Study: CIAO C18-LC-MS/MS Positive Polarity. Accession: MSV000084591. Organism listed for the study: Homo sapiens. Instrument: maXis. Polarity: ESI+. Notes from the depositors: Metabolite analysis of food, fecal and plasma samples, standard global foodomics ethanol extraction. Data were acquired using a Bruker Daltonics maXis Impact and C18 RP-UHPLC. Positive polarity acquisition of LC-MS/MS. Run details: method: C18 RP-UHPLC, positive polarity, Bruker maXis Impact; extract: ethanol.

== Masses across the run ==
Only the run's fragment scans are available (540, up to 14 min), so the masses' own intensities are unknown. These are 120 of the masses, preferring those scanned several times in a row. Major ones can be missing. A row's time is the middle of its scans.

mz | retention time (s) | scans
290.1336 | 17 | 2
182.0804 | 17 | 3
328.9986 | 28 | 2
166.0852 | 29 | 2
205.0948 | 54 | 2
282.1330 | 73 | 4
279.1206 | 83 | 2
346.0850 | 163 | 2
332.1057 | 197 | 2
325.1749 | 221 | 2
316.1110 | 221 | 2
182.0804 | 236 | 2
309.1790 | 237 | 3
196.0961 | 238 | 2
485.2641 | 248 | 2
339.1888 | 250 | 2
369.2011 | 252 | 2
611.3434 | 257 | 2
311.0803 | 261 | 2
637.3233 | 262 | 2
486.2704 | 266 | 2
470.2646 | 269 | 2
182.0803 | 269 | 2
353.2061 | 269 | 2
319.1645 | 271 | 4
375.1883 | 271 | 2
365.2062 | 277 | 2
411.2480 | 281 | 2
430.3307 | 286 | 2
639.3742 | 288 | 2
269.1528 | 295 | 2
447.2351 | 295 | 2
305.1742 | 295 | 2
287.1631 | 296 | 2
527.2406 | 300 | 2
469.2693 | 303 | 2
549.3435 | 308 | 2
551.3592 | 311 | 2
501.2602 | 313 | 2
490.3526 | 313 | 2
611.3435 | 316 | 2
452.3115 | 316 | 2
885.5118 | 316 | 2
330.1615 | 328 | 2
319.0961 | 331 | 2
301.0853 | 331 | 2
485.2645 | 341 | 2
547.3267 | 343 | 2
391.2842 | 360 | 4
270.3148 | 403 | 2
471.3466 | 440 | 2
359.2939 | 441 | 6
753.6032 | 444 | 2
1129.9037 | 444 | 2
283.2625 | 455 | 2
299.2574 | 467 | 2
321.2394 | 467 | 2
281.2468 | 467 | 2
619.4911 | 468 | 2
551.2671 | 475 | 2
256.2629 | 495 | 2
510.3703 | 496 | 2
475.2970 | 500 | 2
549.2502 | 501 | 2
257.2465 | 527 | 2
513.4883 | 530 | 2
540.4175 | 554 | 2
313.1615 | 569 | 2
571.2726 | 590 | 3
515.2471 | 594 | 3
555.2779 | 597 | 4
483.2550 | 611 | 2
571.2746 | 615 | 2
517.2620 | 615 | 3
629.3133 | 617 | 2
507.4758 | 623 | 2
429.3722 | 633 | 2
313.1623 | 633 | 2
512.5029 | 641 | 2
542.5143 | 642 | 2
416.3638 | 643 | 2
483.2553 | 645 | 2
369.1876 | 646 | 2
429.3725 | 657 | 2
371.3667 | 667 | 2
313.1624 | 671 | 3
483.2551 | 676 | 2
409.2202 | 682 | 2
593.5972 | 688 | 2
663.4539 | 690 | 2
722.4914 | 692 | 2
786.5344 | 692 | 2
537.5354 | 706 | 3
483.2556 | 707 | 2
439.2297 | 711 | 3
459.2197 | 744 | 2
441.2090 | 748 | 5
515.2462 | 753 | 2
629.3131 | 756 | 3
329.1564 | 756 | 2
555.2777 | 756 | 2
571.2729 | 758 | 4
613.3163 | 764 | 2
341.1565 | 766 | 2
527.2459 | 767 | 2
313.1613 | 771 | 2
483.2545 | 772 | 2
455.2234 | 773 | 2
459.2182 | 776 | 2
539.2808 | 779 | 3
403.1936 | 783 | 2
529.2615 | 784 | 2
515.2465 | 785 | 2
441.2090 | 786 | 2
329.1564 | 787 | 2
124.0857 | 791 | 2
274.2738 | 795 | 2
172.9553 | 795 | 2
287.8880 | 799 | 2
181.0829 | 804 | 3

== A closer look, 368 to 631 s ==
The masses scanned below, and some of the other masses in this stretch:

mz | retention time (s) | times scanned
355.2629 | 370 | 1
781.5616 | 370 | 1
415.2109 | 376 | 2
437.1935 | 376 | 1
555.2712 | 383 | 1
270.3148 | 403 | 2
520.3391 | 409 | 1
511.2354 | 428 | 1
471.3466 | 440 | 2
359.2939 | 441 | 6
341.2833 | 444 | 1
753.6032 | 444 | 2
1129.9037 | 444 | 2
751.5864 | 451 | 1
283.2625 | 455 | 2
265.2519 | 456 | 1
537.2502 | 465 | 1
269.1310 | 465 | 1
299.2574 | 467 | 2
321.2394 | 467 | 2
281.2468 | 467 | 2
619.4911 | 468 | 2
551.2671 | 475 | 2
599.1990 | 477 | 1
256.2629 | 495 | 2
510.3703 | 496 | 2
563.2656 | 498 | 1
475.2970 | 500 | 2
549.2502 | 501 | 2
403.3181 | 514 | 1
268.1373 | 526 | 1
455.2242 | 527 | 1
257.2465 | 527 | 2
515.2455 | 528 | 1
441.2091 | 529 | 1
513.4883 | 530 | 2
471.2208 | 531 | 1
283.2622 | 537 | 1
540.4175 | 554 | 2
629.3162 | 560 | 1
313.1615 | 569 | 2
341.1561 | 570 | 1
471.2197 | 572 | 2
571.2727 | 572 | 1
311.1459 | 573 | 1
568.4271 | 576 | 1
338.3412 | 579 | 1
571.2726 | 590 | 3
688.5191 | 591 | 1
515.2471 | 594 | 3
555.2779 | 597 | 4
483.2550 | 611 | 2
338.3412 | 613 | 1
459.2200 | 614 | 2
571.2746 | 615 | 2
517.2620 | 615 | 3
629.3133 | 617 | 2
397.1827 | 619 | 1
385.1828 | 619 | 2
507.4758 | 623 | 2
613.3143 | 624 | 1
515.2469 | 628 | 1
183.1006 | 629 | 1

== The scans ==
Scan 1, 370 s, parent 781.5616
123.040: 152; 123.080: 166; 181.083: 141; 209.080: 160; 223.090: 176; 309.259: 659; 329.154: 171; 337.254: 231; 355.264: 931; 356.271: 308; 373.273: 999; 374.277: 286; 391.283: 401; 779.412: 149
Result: Tentative composition C48H77O8+.

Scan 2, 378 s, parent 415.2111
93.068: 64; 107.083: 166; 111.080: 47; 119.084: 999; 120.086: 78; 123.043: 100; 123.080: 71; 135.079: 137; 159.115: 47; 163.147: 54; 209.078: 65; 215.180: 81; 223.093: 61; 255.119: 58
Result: Likely formula C24H30O6 ([M+H]+, ion C24H31O6+). Confidence 0.77.
Fragment ions:
111.080 = C7H11O+
119.084 = C9H11+
135.079 = C9H11O+
159.115 = C12H15+
163.147 = C12H19+

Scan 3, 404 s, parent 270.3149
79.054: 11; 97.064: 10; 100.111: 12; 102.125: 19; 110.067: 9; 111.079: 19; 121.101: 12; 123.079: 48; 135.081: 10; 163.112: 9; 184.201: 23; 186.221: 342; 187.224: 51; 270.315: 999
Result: Composition C18H40N+; not identified further. A better scan would help confirm this. Confidence 0.97.
Fragment ions:
186.221 = C12H28N+ loss of C6H12
270.315 = C18H40N+ (precursor)

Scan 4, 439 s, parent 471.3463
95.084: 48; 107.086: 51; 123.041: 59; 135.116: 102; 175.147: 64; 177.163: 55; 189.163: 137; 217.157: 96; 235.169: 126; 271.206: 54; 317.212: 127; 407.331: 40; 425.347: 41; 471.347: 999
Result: Low-mass fragments fit 135.116 C10H15+, 95.084 C7H11+. No formula scored well. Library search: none.

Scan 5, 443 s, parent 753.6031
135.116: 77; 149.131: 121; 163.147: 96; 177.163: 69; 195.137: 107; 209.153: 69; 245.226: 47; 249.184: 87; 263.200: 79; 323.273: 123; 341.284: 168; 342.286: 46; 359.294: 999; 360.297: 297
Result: Composition C48H81O6+; not identified further. A better scan would help confirm this.

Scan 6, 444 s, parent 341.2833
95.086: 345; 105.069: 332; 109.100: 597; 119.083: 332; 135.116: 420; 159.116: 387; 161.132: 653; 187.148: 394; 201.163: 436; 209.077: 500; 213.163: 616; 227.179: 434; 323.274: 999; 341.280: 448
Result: Composition C24H37O+; not identified further. A better scan would help confirm this.

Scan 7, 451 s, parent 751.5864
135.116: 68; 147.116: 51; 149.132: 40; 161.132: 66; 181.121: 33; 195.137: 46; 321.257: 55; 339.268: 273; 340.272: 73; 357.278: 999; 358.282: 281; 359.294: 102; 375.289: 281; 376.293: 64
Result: Composition C48H79O6+; not identified further. A better scan would help confirm this.

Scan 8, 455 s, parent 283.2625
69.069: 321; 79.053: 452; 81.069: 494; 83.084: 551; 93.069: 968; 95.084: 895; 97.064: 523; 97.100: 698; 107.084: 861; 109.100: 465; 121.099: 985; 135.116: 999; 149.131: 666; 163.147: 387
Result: Likely formula C18H34O2 ([M+H]+, ion C18H35O2+). Confidence 0.85. Class: Fatty Acyls.
Fragment ions:
69.069 = C5H9+
79.053 = C6H7+
81.069 = C6H9+
83.084 = C6H11+
93.069 = C7H9+
95.084 = C7H11+ loss of C11H24O2
97.064 = C6H9O+ loss of C12H26O
97.100 = C7H13+ loss of C11H22O2
107.084 = C8H11+
109.100 = C8H13+ loss of C10H22O2
121.099 = C9H13+
135.116 = C10H15+
149.131 = C11H17+

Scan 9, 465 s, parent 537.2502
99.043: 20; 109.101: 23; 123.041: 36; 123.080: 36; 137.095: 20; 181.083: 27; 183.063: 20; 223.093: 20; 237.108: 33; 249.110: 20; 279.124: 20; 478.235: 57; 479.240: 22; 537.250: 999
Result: Low-mass fragments fit 137.095 C9H13O+, 109.101 C8H13+, 99.043 C5H7O2+. No formula scored well. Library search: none.

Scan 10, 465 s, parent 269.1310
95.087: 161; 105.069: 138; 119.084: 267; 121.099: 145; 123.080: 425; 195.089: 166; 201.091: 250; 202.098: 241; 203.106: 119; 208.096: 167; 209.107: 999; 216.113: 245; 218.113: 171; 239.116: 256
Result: Low-mass fragments fit 119.084 C9H11+, 105.069 C8H9+. No formula scored well. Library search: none.

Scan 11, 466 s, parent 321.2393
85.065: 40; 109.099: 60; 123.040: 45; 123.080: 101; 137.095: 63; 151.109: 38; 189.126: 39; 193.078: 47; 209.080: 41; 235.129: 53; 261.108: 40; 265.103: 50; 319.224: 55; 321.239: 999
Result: Composition C18H34NaO3+; not identified further. This ion alone may not settle the call.

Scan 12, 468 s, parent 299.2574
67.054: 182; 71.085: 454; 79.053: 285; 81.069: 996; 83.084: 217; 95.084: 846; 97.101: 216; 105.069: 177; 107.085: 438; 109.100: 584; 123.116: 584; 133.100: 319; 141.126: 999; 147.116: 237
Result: [M+H]+ of C18H34O3; best candidate, uncertain: 10-Oxooctadecanoic acid, CCCCCCCCC(=O)CCCCCCCCC(=O)O. Confidence 0.65. Class: Fatty Acyls.
Fragment ions:
67.054 = C5H7+
71.085 = C5H11+
79.053 = C6H7+
81.069 = C6H9+
83.084 = C6H11+
95.084 = C7H11+
97.101 = C7H13+
105.069 = C8H9+
107.085 = C8H11+
109.100 = C8H13+ loss of C10H22O3
123.116 = C9H15+ loss of C9H20O3
133.100 = C10H13+
141.126 = C9H17O+ loss of C9H18O2
147.116 = C11H15+
Ranked candidates for C18H34O3 [M+H]+:
10-Oxooctadecanoic acid, CCCCCCCCC(=O)CCCCCCCCC(=O)O, p=65%
none of these, p=35%

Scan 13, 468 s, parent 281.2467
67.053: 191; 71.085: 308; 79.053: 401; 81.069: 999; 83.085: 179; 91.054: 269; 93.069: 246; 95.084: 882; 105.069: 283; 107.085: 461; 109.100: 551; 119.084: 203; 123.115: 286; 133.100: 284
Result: Comes out with scan 12, and together they fit one molecule, C18H34O3, as [M+H]+ there and [M+H-H2O]+ here. Tentatively the lipid FA 18:1;O (C18H34O3, [M+H-H2O]+). Confidence 0.57.
Fragment ions:
67.053 = C5H7+
71.085 = C5H11+
79.053 = C6H7+
81.069 = C6H9+
83.085 = C6H11+ loss of C12H22O2
91.054 = C7H7+
93.069 = C7H9+ loss of C11H24O2
95.084 = C7H11+ loss of C11H22O2
105.069 = C8H9+
107.085 = C8H11+ loss of C10H22O2
109.100 = C8H13+ loss of C10H20O2
119.084 = C9H11+
123.115 = C9H15+ loss of C9H18O2
133.100 = C10H13+

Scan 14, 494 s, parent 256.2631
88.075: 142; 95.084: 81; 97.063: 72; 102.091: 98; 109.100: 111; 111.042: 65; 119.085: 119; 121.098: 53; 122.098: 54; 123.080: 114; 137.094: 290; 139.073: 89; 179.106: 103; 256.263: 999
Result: Tentative composition C16H34NO+. A better scan would help confirm this.

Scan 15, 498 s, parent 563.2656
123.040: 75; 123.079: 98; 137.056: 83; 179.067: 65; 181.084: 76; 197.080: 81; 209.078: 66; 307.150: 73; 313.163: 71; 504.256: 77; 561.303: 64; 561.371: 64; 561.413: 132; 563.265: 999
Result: No formula scored well. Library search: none.

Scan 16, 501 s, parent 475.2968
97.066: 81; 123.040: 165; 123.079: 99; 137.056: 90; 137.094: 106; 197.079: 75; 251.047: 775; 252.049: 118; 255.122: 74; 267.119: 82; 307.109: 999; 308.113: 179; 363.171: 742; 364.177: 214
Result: Likely formula C28H43O4P ([M+H]+, ion C28H44O4P+).

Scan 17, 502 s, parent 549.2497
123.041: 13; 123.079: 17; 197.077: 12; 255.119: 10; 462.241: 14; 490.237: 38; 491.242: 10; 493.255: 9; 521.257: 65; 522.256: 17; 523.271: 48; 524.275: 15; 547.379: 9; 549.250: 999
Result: No formula scored well. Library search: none.

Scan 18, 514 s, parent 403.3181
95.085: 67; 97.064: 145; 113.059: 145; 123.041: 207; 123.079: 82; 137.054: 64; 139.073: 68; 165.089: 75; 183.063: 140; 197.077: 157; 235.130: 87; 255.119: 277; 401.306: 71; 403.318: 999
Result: Low-mass fragments fit 113.059 C6H9O2+, 97.064 C6H9O+, 95.085 C7H11+. No formula scored well. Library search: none.

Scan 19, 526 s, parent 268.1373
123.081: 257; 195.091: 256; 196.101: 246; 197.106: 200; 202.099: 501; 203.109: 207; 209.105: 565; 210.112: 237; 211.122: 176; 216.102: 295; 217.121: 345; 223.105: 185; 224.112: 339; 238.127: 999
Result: No formula scored well. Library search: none.

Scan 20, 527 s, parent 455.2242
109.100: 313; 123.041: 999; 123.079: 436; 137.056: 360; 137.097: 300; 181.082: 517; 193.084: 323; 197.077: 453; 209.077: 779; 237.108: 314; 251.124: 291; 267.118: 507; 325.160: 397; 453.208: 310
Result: Formula candidates: C21H36NaO9+, score 0.22. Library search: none.

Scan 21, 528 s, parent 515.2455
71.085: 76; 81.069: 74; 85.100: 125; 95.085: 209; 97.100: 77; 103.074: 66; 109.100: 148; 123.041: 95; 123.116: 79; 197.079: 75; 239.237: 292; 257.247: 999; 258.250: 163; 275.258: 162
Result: Tentative composition C21H35N6O9+. This spectrum alone may not be enough to confirm it.

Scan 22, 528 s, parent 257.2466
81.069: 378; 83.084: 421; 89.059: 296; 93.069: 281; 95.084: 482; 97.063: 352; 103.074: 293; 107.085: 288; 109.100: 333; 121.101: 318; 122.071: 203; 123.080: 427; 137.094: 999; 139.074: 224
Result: Composition C16H33O2+; not identified further. Possibly formed in the source. Confidence 0.90.
Fragment ions:
81.069 = C6H9+
83.084 = C6H11+ loss of C10H22O2
93.069 = C7H9+
95.084 = C7H11+
97.063 = C6H9O+
103.074 = C5H11O2+ loss of C11H22
107.085 = C8H11+
109.100 = C8H13+

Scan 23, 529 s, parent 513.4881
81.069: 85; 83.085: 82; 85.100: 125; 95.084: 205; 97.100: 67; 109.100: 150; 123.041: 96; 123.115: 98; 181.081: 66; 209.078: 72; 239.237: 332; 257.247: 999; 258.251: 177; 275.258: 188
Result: Composition C32H65O4+; not identified further.

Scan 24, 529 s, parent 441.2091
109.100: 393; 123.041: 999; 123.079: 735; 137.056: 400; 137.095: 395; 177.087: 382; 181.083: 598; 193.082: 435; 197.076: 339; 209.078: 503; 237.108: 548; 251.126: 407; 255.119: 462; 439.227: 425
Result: Low-mass fragments fit 137.095 C9H13O+, 109.100 C8H13+. No formula scored well. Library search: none.

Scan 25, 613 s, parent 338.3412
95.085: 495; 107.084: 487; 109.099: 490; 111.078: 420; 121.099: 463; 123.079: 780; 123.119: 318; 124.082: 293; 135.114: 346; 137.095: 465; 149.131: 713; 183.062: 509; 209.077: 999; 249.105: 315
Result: Tentative composition C22H44NO+. This spectrum alone may not be enough to confirm it. Some main peaks are unassigned, so the spectrum may be mixed.

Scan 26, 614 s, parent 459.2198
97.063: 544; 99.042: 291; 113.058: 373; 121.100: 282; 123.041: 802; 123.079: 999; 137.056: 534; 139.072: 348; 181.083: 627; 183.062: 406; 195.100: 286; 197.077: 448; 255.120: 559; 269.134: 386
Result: Tentative composition C20H36NaO10+. This ion alone may not settle the call. Confidence 0.77.
Fragment ions:
113.058 = C6H9O2+
121.100 = C9H13+
139.072 = C6H12NaO2+
183.062 = C7H12NaO4+
195.100 = C11H15O3+
269.134 = C12H22NaO5+ loss of C8H14O5

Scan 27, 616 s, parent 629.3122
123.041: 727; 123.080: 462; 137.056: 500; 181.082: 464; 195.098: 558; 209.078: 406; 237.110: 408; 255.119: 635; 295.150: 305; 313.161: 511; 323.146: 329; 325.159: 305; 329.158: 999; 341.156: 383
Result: No formula scored well. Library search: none.

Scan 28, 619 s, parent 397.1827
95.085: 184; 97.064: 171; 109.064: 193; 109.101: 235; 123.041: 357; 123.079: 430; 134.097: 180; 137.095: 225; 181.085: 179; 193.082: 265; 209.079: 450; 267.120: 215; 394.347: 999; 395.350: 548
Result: Tentative composition C18H30NaO8+. Confidence 0.50.
Fragment ions:
95.085 = C7H11+
97.064 = C6H9O+
109.064 = C7H9O+
109.101 = C8H13+
137.095 = C9H13O+
193.082 = C9H14NaO3+
267.120 = C14H19O5+

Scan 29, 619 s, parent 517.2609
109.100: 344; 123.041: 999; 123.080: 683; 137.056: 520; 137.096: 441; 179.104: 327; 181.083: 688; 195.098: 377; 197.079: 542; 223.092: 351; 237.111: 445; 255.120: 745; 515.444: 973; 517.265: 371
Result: Low-mass fragments fit 137.096 C9H13O+, 109.100 C8H13+. No formula scored well. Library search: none.

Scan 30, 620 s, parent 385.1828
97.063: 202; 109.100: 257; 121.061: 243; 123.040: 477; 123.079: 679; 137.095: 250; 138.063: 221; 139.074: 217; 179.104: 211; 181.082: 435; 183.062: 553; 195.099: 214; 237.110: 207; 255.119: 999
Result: Likely formula C17H30O8 ([M+Na]+, ion C17H30NaO8+). A better scan would help confirm this. Confidence 0.71.
Fragment ions:
97.063 = C6H9O+
109.100 = C8H13+
121.061 = C6H10NaO+
137.095 = C9H13O+
139.074 = C8H11O2+
179.104 = C11H15O2+
183.062 = C7H12NaO4+
195.099 = C11H15O3+

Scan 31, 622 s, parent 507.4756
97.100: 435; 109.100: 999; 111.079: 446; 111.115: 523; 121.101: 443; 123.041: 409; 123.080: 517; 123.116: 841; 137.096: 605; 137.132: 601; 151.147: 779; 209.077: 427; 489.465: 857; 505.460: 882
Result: Low-mass fragments fit 151.147 C11H19+, 137.132 C10H17+, 123.116 C9H15+, 121.101 C9H13+, 111.115 C8H15+, 97.100 C7H13+. No formula scored well. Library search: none.

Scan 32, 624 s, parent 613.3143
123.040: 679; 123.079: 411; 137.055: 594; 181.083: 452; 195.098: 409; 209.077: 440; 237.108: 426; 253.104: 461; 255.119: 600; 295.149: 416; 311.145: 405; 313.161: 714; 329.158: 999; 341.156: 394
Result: No formula scored well. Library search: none.

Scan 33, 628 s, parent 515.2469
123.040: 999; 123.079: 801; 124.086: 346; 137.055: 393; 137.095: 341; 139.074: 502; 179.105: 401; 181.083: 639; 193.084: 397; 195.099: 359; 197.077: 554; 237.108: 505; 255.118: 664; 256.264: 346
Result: Tentative composition C21H35N6O9+. This spectrum alone may not be enough to confirm it. Confidence 0.74.
Fragment ions:
124.086 = C6H10N3+
137.095 = C9H13O+
139.074 = C8H11O2+
179.105 = C11H15O2+
193.084 = C11H13O3+
195.099 = C9H13N3O2+•

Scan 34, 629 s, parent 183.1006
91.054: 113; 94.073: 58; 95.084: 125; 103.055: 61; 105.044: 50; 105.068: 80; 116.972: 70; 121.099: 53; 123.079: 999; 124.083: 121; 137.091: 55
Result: Tentative composition C10H15O3+. A better scan would help confirm this. Confidence 0.87.
Fragment ions:
91.054 = C7H7+ loss of C3H8O3
95.084 = C7H11+ loss of C3H4O3
121.099 = C9H13+ loss of CH2O3

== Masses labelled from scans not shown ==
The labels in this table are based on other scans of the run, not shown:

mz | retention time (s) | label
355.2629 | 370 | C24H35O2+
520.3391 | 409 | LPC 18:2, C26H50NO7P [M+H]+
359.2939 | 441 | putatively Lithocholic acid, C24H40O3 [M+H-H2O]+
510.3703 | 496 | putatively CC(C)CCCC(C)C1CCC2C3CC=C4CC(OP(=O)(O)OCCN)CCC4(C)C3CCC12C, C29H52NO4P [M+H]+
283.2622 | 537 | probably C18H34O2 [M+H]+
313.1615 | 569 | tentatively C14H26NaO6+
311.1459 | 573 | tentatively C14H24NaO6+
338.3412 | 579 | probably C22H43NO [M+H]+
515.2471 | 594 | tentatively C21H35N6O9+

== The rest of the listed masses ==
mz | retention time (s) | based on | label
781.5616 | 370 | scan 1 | tentatively C48H77O8+
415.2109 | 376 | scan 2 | probably C24H30O6 [M+H]+
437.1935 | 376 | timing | probably [M+Na]+ of the molecule that gives 415.2109 (C24H30O6)
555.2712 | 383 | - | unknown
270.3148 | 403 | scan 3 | probably C18H40N+
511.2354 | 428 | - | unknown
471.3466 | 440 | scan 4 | unknown
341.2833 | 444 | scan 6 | probably C24H37O+
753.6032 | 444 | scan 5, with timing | probably [2M+H]+ of the molecule that gives 359.2939 (putatively Lithocholic acid)
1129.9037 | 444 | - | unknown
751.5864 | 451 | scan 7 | probably C48H79O6+
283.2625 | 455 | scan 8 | probably C18H34O2 [M+H]+
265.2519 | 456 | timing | probably [M+H-H2O]+ of the molecule that gives 283.2625 (C18H34O2)
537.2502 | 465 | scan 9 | unknown
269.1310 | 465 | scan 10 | unknown
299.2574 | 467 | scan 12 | tentatively 10-Oxooctadecanoic acid, C18H34O3 [M+H]+
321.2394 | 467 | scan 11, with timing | probably [M+Na]+ of the molecule that gives 299.2574 (tentatively 10-Oxooctadecanoic acid)
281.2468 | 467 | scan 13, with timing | probably [M+H-H2O]+ of the molecule that gives 299.2574 (tentatively 10-Oxooctadecanoic acid)
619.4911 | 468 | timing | probably [2M+Na]+ of the molecule that gives 299.2574 (tentatively 10-Oxooctadecanoic acid)
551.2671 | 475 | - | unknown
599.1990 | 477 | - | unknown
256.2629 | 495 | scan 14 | tentatively C16H34NO+
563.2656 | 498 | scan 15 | unknown
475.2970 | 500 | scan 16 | probably C28H43O4P [M+H]+
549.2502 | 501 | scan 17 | unknown
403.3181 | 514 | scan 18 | unknown
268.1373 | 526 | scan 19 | unknown
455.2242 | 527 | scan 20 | unknown
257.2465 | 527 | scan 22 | C16H33O2+
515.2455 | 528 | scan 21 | tentatively C21H35N6O9+
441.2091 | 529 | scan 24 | unknown
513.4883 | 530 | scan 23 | probably C32H65O4+
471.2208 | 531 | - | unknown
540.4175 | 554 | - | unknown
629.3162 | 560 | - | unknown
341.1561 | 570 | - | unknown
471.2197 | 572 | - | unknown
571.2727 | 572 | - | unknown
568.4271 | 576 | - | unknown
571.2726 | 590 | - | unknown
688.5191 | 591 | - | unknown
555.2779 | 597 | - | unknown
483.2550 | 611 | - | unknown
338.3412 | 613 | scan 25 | tentatively C22H44NO+ (the spectrum may be mixed)
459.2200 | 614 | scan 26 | tentatively C20H36NaO10+
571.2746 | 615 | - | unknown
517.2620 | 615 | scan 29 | unknown
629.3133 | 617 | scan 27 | unknown
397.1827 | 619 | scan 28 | tentatively C18H30NaO8+
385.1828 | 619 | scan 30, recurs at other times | probably C17H30O8 [M+Na]+ (perhaps background, or a peak's tail)
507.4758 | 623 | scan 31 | unknown
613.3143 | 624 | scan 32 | unknown
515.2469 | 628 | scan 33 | tentatively C21H35N6O9+
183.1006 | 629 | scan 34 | tentatively C10H15O3+

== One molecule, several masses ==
- At 376 s, 2 masses probably come from one molecule, C24H30O6: 415.2109 [M+H]+ and 437.1935 [M+Na]+.
- At 441 s, 2 masses probably come from one molecule, putatively Lithocholic acid (C24H40O3): 359.2939 [M+H-H2O]+ and 753.6032 [2M+H]+.
- At 455 s, 2 masses probably come from one molecule, C18H34O2: 283.2625 [M+H]+ and 265.2519 [M+H-H2O]+.
- At 467 s, 4 masses probably come from one molecule, tentatively 10-Oxooctadecanoic acid (C18H34O3): 299.2574 [M+H]+, 321.2394 [M+Na]+, 281.2468 [M+H-H2O]+ and 619.4911 [2M+Na]+.